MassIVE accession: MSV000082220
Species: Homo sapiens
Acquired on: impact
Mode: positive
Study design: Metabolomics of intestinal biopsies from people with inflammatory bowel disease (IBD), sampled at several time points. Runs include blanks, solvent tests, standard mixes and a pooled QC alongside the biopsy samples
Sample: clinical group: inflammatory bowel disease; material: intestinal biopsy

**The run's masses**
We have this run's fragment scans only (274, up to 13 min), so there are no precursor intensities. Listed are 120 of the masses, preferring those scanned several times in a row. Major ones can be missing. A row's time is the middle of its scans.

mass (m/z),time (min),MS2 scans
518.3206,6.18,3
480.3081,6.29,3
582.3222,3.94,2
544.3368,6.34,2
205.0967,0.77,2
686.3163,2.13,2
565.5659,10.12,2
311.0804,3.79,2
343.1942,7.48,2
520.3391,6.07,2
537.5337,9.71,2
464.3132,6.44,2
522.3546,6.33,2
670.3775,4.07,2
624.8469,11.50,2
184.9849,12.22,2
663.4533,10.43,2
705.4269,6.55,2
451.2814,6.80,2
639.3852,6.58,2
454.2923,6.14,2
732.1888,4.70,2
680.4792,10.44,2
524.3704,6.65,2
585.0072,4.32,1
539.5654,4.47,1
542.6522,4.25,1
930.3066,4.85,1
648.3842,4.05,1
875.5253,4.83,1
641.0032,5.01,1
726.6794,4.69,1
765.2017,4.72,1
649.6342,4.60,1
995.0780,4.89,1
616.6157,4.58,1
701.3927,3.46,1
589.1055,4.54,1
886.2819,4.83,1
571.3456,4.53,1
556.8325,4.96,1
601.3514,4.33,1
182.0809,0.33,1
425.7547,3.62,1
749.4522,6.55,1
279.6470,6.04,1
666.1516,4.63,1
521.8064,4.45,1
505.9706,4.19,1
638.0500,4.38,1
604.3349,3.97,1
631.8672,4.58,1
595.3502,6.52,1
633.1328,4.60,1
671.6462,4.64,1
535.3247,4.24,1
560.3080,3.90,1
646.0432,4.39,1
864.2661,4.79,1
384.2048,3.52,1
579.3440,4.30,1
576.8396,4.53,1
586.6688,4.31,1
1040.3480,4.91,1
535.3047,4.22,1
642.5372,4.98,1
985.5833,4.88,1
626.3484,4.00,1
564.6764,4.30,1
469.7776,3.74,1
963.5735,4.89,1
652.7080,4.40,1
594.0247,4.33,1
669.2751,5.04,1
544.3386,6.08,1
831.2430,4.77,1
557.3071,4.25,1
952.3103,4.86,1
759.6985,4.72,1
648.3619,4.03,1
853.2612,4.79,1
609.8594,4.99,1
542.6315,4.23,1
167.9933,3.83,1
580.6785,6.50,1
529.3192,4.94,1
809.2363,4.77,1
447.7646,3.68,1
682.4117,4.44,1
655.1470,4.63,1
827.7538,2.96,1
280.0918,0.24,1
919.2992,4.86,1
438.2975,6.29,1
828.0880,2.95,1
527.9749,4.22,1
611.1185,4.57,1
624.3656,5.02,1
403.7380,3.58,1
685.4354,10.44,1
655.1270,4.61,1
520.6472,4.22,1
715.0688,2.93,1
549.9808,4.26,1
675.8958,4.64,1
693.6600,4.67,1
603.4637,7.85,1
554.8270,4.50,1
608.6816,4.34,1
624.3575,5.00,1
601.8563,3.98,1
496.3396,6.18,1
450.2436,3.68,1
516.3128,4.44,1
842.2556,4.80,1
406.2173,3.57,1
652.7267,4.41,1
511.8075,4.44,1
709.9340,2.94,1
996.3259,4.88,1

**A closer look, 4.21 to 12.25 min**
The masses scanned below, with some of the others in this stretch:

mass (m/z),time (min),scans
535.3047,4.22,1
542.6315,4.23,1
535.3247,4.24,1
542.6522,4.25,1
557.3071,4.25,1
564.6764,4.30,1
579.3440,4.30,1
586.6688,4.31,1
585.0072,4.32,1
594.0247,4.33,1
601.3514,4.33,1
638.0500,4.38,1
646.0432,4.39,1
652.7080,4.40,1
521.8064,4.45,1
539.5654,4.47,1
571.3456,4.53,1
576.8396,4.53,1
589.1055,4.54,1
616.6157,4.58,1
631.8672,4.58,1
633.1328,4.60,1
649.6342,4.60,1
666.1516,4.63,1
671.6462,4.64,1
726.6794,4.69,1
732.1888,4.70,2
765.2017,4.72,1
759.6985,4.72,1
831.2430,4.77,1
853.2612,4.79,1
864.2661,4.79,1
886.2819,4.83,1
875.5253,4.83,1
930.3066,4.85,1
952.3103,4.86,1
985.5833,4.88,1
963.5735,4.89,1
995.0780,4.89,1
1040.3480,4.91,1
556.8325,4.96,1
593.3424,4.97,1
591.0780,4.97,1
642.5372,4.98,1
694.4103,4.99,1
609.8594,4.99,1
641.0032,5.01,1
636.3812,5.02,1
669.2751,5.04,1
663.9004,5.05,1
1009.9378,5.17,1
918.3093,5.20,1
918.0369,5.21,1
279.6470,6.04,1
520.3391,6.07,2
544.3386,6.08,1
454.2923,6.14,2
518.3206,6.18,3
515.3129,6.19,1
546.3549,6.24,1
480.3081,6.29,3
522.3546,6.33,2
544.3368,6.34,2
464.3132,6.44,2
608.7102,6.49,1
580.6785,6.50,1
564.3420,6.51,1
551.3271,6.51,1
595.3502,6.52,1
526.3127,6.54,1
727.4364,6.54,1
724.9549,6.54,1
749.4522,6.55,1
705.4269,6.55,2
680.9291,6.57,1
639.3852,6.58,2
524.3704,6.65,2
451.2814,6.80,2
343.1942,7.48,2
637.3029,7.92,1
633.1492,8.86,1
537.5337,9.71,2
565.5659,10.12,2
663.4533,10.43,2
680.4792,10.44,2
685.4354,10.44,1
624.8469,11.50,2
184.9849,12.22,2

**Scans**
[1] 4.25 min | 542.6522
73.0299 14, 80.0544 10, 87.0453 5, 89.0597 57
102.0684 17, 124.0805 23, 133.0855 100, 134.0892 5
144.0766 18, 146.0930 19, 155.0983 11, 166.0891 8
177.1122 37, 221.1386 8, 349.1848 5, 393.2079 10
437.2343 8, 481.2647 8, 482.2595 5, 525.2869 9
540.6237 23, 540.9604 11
Low-mass fragments fit 89.0597 C4H9O2+.

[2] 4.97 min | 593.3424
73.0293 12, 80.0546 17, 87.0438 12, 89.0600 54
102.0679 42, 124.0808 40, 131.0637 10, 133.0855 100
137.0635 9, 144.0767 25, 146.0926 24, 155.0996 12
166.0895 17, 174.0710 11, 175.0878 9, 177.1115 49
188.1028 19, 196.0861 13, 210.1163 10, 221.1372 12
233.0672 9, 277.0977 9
Low-mass fragments fit 89.0600 C4H9O2+, 87.0438 C4H7O2+.

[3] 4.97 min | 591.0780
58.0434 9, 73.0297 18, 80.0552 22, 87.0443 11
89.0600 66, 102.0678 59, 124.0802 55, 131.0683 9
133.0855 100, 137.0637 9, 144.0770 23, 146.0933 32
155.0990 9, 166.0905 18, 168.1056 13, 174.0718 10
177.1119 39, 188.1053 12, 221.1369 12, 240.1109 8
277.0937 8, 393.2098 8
Low-mass fragments fit 89.0600 C4H9O2+, 87.0443 C4H7O2+.

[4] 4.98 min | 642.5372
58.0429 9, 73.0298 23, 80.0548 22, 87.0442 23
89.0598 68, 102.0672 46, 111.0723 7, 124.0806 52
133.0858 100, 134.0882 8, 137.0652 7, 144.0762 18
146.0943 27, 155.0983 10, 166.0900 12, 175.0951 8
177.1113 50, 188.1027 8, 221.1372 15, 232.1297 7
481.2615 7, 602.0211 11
Low-mass fragments fit 89.0598 C4H9O2+, 87.0442 C4H7O2+.

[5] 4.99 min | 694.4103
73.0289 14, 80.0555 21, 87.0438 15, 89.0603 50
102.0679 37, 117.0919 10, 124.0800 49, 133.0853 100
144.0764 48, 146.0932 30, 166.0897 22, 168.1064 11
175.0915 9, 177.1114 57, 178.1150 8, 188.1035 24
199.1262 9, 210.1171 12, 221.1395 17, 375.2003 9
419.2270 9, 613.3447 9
Low-mass fragments fit 87.0438 C4H7O2+.

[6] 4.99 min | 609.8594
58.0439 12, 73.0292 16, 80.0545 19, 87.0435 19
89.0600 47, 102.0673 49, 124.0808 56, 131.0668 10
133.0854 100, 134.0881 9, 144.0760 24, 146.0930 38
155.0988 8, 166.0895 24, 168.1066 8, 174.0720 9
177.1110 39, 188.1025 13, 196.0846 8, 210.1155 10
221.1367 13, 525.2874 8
Low-mass fragments fit 89.0600 C4H9O2+, 87.0435 C4H7O2+.

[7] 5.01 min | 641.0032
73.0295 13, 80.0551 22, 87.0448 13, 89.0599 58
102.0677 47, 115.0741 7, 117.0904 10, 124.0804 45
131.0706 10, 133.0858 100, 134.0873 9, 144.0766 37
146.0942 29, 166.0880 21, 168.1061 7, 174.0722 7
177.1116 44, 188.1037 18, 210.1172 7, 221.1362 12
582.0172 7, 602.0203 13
Low-mass fragments fit 117.0904 C6H13O2+, 89.0599 C4H9O2+.

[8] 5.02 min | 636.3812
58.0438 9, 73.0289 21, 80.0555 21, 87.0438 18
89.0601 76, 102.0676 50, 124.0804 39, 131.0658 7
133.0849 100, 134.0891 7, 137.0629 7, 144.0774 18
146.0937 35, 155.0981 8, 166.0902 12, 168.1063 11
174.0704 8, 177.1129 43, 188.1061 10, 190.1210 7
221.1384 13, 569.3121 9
Low-mass fragments fit 89.0601 C4H9O2+, 87.0438 C4H7O2+.

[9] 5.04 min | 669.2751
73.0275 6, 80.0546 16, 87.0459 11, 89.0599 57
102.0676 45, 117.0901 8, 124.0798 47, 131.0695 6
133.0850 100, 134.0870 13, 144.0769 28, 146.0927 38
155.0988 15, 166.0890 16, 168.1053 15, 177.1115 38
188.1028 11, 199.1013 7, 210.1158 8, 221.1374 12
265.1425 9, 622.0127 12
Low-mass fragments fit 89.0599 C4H9O2+.

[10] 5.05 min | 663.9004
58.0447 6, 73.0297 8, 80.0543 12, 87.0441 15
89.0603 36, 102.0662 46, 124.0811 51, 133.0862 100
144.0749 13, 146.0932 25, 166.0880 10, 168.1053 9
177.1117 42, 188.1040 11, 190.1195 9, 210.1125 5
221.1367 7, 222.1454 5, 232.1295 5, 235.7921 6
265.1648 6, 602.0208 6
Low-mass fragments fit 102.0662 C3H8N3O+, 87.0441 C4H7O2+.

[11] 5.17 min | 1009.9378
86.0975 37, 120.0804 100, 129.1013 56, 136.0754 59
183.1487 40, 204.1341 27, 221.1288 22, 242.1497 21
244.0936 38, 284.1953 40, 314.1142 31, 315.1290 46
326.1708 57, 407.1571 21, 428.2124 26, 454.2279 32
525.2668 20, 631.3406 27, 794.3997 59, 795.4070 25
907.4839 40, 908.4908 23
Low-mass fragments fit 136.0754 C8H10NO+, 120.0804 C8H10N+.

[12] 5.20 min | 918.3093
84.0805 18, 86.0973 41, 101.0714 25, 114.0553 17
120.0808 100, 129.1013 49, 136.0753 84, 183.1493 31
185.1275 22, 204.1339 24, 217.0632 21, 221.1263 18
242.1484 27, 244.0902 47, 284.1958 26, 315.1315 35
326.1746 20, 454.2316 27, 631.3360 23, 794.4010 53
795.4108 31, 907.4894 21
Low-mass fragments fit 136.0753 C8H10NO+, 120.0808 C8H10N+, 114.0553 C5H8NO2+, 84.0805 C5H10N+.

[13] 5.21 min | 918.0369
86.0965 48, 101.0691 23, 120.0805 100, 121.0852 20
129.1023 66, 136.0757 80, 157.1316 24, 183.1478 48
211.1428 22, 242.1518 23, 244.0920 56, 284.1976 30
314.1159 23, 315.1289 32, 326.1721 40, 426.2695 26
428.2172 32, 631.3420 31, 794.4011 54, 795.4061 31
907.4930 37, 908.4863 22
Low-mass fragments fit 136.0757 C8H10NO+, 129.1023 C6H13N2O+, 120.0805 C8H10N+, 86.0965 C5H12N+.

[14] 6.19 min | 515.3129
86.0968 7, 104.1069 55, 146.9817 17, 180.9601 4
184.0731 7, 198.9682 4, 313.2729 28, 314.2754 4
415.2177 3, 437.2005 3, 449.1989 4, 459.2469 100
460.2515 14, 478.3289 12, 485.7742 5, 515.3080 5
Low-mass fragments fit 104.1069 C5H14NO+, 86.0968 C5H12N+.

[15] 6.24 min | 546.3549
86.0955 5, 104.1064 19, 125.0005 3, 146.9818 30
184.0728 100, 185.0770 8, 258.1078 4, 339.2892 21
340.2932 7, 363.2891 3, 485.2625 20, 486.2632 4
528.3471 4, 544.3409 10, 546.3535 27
Likely the lipid LPC 20:3 (C28H52NO7P, [M+H]+). Estimated probability 0.71.
Assigned peaks:
- 546.3535 C28H53NO7P+ precursor
- 339.2892 C21H39O3+
- 184.0728 C5H15NO4P+
- 104.1064 C5H14NO+
- 86.0955 C5H12N+

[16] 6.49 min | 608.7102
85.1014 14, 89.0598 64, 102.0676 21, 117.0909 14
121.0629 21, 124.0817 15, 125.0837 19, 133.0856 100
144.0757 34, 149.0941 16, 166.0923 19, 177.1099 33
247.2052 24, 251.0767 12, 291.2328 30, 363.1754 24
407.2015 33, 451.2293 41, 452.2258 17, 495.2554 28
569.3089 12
Low-mass fragments fit 117.0909 C6H13O2+, 89.0598 C4H9O2+, 85.1014 C6H13+.

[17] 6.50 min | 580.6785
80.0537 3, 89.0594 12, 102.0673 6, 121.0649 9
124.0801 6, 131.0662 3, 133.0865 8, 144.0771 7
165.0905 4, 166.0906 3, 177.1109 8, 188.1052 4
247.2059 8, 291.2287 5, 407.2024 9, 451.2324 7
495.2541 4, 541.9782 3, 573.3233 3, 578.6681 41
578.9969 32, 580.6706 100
Low-mass fragments fit 121.0649 C8H9O+, 89.0594 C4H9O2+.

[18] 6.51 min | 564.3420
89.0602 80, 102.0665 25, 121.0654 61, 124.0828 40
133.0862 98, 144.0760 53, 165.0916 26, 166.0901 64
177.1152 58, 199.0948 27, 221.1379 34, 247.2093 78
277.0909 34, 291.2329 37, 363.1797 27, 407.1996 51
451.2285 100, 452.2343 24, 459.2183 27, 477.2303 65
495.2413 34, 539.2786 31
Low-mass fragments fit 102.0665 C3H8N3O+.

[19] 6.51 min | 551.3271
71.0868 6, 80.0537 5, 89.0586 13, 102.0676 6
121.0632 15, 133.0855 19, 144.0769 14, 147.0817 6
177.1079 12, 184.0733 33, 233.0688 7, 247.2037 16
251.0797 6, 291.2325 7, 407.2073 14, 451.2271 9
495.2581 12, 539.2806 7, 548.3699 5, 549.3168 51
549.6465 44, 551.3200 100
Not annotated.

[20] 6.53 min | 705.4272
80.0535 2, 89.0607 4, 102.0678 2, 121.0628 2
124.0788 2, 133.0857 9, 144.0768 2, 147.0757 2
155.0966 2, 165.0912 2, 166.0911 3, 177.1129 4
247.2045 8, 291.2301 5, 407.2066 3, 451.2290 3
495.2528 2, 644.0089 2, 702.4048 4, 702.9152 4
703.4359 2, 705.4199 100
Low-mass fragments fit 165.0912 C10H13O2+, 147.0757 C5H11N2O3+.

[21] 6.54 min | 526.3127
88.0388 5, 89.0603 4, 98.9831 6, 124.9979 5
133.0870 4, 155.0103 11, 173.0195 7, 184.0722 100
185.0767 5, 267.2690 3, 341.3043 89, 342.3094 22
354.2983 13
Tentatively the lipid LPS 18:0 (C24H48NO9P, [M+H]+). Estimated probability 0.57.
Assigned peaks:
- 341.3043 C21H41O3+
- 184.0722 C5H15NO4P+
- 155.0103 C3H8O5P+
- 98.9831 H4O4P+
- 88.0388 C3H6NO2+

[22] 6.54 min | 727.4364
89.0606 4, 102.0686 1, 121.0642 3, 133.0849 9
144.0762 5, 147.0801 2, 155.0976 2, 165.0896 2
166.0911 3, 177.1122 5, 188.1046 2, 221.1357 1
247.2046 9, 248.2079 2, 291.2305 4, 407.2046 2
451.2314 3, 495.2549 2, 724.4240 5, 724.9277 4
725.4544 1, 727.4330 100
Low-mass fragments fit 121.0642 C8H9O+.

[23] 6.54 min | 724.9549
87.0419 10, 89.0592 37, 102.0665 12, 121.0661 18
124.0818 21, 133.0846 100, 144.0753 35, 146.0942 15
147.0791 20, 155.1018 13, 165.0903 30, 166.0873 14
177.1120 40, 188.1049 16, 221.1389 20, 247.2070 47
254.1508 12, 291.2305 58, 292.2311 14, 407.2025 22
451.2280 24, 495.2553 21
Low-mass fragments fit 102.0665 C3H8N3O+, 89.0592 C4H9O2+.

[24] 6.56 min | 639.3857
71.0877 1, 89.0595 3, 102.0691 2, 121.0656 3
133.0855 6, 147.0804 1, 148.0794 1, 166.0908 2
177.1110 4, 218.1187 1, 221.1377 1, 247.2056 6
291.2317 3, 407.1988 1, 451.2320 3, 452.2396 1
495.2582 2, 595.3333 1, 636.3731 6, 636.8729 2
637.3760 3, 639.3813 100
Low-mass fragments fit 89.0595 C4H9O2+.

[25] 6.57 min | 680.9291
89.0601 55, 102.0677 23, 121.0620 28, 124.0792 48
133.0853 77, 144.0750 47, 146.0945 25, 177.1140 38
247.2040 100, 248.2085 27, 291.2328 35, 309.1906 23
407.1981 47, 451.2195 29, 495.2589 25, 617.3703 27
Low-mass fragments fit 89.0601 C4H9O2+.

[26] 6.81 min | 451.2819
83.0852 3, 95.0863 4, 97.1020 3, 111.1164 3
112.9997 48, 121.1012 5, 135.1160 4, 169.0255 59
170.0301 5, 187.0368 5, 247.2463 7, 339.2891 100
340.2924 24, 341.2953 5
Tentatively CCCCCCCCC=CCCCCCCCC(=O)OCC(O)COP(=O)(O)OC or a related isomer (C22H43O7P, [M+H]+). Estimated probability 0.63. Class: Glycerophospholipids.
Assigned peaks:
- 339.2891 C21H39O3+
- 187.0368 C4H12O6P+
- 169.0255 C4H10O5P+
- 121.1012 C9H13+
- 112.9997 CH6O4P+
- 95.0863 C7H11+

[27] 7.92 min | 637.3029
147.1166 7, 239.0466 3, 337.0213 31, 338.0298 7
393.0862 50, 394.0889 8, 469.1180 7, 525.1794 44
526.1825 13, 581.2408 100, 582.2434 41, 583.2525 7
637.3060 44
Best ion formula, uncertain: C33H51O8P2+. Estimated probability 0.58.
Ranked candidates for C33H50O8P2 [M+H]+:
- CC(C)(C)c1ccc(OP2(=O)OCC3(CO2)COP(=O)(Oc2ccc(C(C)(C)C)cc2C(C)(C)C)OC3)c(C(C)(C)C)c1 (0.47)
- none of these (0.53)
Assigned peaks:
- 637.3060 C33H51O8P2+ precursor
- 581.2408 C29H43O8P2+ (C4H8 lost)
- 525.1794 C25H35O8P2+
- 469.1180 C21H27O8P2+
- 393.0862 C15H23O8P2+
- 147.1166 C11H15+

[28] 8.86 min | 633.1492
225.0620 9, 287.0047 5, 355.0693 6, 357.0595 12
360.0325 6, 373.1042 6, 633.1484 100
Likely siloxane background ion. A better scan would help confirm this. Estimated probability 0.93.

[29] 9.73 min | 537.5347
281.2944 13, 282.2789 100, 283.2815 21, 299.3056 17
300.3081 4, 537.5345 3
Tentatively N-[2-(hexadecanoylamino)ethyl]hexadecanamide, CCCCCCCCCCCCCCCC(=O)NCCNC(=O)CCCCCCCCCCCCCCC or a related isomer (C34H68N2O2, [M+H]+). Estimated probability 0.68. Class: Fatty Acyls.
Assigned peaks:
- 537.5345 C34H69N2O2+ precursor
- 299.3056 C18H39N2O+
- 282.2789 C18H36NO+
- 281.2944 C18H37N2+

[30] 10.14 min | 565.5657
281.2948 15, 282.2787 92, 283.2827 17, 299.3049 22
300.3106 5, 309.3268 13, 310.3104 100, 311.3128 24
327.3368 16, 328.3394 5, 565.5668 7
Likely N-[2-(hexadecanoylamino)ethyl]octadecanamide, CCCCCCCCCCCCCCCCCC(=O)NCCNC(=O)CCCCCCCCCCCCCCC or a close isomer (C36H72N2O2, [M+H]+). Estimated probability 0.73. Class: Fatty Acyls.
Assigned peaks:
- 565.5668 C36H73N2O2+ precursor
- 327.3368 C20H43N2O+
- 310.3104 C20H40NO+
- 309.3268 C20H41N2+
- 299.3049 C18H39N2O+
- 282.2787 C18H36NO+
- 281.2948 C18H37N2+

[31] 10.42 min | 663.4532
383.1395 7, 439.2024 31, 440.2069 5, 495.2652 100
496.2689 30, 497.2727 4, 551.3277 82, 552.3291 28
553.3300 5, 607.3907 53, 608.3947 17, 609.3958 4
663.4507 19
Neutral formula C42H63O4P ([M+H]+); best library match Tris(2,4-di-tert-butylphenyl)phosphate, SMILES CC(C)(C)c1ccc(OP(=O)(Oc2ccc(C(C)(C)C)cc2C(C)(C)C)Oc2ccc(C(C)(C)C)cc2C(C)(C)C)c(C(C)(C)C)c1. (Organic phosphoric acids and derivatives).
Assigned peaks:
- 663.4507 C42H64O4P+ precursor
- 607.3907 C38H56O4P+ (C4H8 lost)
- 551.3277 C34H48O4P+
- 495.2652 C30H40O4P+
- 439.2024 C26H32O4P+
- 383.1395 C22H24O4P+

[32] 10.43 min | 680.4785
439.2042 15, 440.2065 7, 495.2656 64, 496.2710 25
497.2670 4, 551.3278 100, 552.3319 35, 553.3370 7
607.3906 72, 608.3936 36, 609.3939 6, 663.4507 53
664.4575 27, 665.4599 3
Comes out with scan 31, and together they fit one molecule, C42H63O4P, as [M+H]+ there and [M+NH4]+ here. Likely Tris(2,4-di-tert-butylphenyl)phosphate, CC(C)(C)c1ccc(OP(=O)(Oc2ccc(C(C)(C)C)cc2C(C)(C)C)Oc2ccc(C(C)(C)C)cc2C(C)(C)C)c(C(C)(C)C)c1 (C42H63O4P, [M+NH4]+). Estimated probability 0.80. Class: Organic phosphoric acids and derivatives.
Ranked candidates for C42H63O4P [M+NH4]+:
- Tris(2,4-di-tert-butylphenyl)phosphate, CC(C)(C)c1ccc(OP(=O)(Oc2ccc(C(C)(C)C)cc2C(C)(C)C)Oc2ccc(C(C)(C)C)cc2C(C)(C)C)c(C(C)(C)C)c1 (0.80)
- none of these (0.20)
Assigned peaks:
- 663.4507 C42H64O4P+ (NH3 lost)
- 607.3906 C38H56O4P+ (C4H11N lost)
- 551.3278 C34H48O4P+
- 495.2656 C30H40O4P+

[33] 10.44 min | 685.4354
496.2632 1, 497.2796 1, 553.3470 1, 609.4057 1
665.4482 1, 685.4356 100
Comes out with scan 31, and together they fit one molecule, C42H63O4P, as [M+H]+ there and [M+Na]+ here. The ion is then C42H63NaO4P+.

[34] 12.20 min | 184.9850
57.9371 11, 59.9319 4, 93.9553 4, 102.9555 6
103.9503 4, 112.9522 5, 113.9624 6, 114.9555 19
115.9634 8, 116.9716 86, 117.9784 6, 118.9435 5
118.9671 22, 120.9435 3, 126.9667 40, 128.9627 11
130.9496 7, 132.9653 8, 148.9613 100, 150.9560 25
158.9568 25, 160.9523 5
Likely inorganic or metal-containing ion. Estimated probability 0.80.

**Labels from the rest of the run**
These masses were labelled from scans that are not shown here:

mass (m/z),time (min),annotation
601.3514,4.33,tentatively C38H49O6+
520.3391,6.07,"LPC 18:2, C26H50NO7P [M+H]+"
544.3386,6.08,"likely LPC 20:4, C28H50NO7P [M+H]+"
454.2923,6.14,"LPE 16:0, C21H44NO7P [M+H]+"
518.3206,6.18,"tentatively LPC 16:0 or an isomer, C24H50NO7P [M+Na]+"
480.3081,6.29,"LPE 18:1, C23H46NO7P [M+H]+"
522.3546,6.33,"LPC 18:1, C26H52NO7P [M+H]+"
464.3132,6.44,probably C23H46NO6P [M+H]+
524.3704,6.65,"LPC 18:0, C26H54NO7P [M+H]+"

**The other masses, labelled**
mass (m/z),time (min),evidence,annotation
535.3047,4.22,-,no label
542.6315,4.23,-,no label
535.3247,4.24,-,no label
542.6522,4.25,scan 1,no label
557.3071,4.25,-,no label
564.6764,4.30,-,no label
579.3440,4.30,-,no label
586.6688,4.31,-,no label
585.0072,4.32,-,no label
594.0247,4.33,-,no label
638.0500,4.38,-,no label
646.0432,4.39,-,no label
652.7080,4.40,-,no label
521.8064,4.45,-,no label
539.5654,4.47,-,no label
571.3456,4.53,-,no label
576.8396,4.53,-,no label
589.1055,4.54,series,"likely a PEG-type polymer or detergent, one of a series with steps of C2H4O"
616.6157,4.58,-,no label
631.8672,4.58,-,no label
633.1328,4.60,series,"likely a PEG-type polymer or detergent, one of a series with steps of C2H4O"
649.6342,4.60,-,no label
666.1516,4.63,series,"likely a PEG-type polymer or detergent, one of a series with steps of C2H4O"
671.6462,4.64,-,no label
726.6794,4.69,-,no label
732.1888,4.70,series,"likely a PEG-type polymer or detergent, one of a series with steps of C2H4O"
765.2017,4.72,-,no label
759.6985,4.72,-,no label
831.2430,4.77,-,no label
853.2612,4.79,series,"likely a PEG-type polymer or detergent, one of a series with steps of C2H4O"
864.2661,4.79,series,"likely a PEG-type polymer or detergent, one of a series with steps of C2H4O"
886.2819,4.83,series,"likely a PEG-type polymer or detergent, one of a series with steps of C2H4O"
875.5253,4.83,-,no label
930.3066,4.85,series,"likely a PEG-type polymer or detergent, one of a series with steps of C2H4O"
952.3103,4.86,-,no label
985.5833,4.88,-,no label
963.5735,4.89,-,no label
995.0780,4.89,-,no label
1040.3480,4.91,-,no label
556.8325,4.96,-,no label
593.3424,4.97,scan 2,no label
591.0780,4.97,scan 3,no label
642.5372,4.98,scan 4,no label
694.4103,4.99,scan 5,no label
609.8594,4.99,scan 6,no label
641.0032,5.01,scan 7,no label
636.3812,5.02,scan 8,no label
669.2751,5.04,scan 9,no label
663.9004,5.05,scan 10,no label
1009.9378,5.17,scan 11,no label
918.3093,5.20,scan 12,no label
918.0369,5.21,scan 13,no label
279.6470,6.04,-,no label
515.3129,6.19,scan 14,no label
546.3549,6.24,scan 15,"likely LPC 20:3, C28H52NO7P [M+H]+"
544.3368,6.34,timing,probably [M+Na]+ of the molecule that gives 522.3546 (LPC 18:1)
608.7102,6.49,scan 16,no label
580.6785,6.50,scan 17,no label
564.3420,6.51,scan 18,no label
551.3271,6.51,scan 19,no label
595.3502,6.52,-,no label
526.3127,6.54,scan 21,"tentatively LPS 18:0, C24H48NO9P [M+H]+"
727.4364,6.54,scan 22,no label
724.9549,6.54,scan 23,no label
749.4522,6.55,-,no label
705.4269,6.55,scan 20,no label
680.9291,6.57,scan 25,no label
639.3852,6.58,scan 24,no label
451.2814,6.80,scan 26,"tentatively CCCCCCCCC=CCCCCCCCC(=O)OCC(O)COP(=O)(O)OC or an isomer, C22H43O7P [M+H]+"
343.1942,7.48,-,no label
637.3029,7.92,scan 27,tentatively C33H51O8P2+
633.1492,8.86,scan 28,probably a siloxane background ion
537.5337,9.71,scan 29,"tentatively N-[2-(hexadecanoylamino)ethyl]hexadecanamide or an isomer, C34H68N2O2 [M+H]+, usually a lab contaminant"
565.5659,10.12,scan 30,"likely N-[2-(hexadecanoylamino)ethyl]octadecanamide or an isomer, C36H72N2O2 [M+H]+, usually a lab contaminant"
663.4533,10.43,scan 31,"putatively Tris(2,4-di-tert-butylphenyl)phosphate, C42H63O4P [M+H]+, usually a lab contaminant"
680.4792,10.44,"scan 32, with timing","probably [M+NH4]+ of the molecule that gives 663.4533 (putatively Tris(2,4-di-tert-butylphenyl)phosphate), usually a lab contaminant"
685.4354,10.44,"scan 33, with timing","probably [M+Na]+ of the molecule that gives 663.4533 (putatively Tris(2,4-di-tert-butylphenyl)phosphate), usually a lab contaminant"
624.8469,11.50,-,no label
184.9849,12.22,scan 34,probably an inorganic or metal-containing ion

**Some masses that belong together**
- At 6.33 min, 2 masses probably come from one molecule, LPC 18:1 (C26H52NO7P): 522.3546 [M+H]+ and 544.3368 [M+Na]+.
- At 10.43 min, 3 masses probably come from one molecule, putatively Tris(2,4-di-tert-butylphenyl)phosphate (C42H63O4P), usually a lab contaminant: 663.4533 [M+H]+, 685.4354 [M+Na]+ and 680.4792 [M+NH4]+.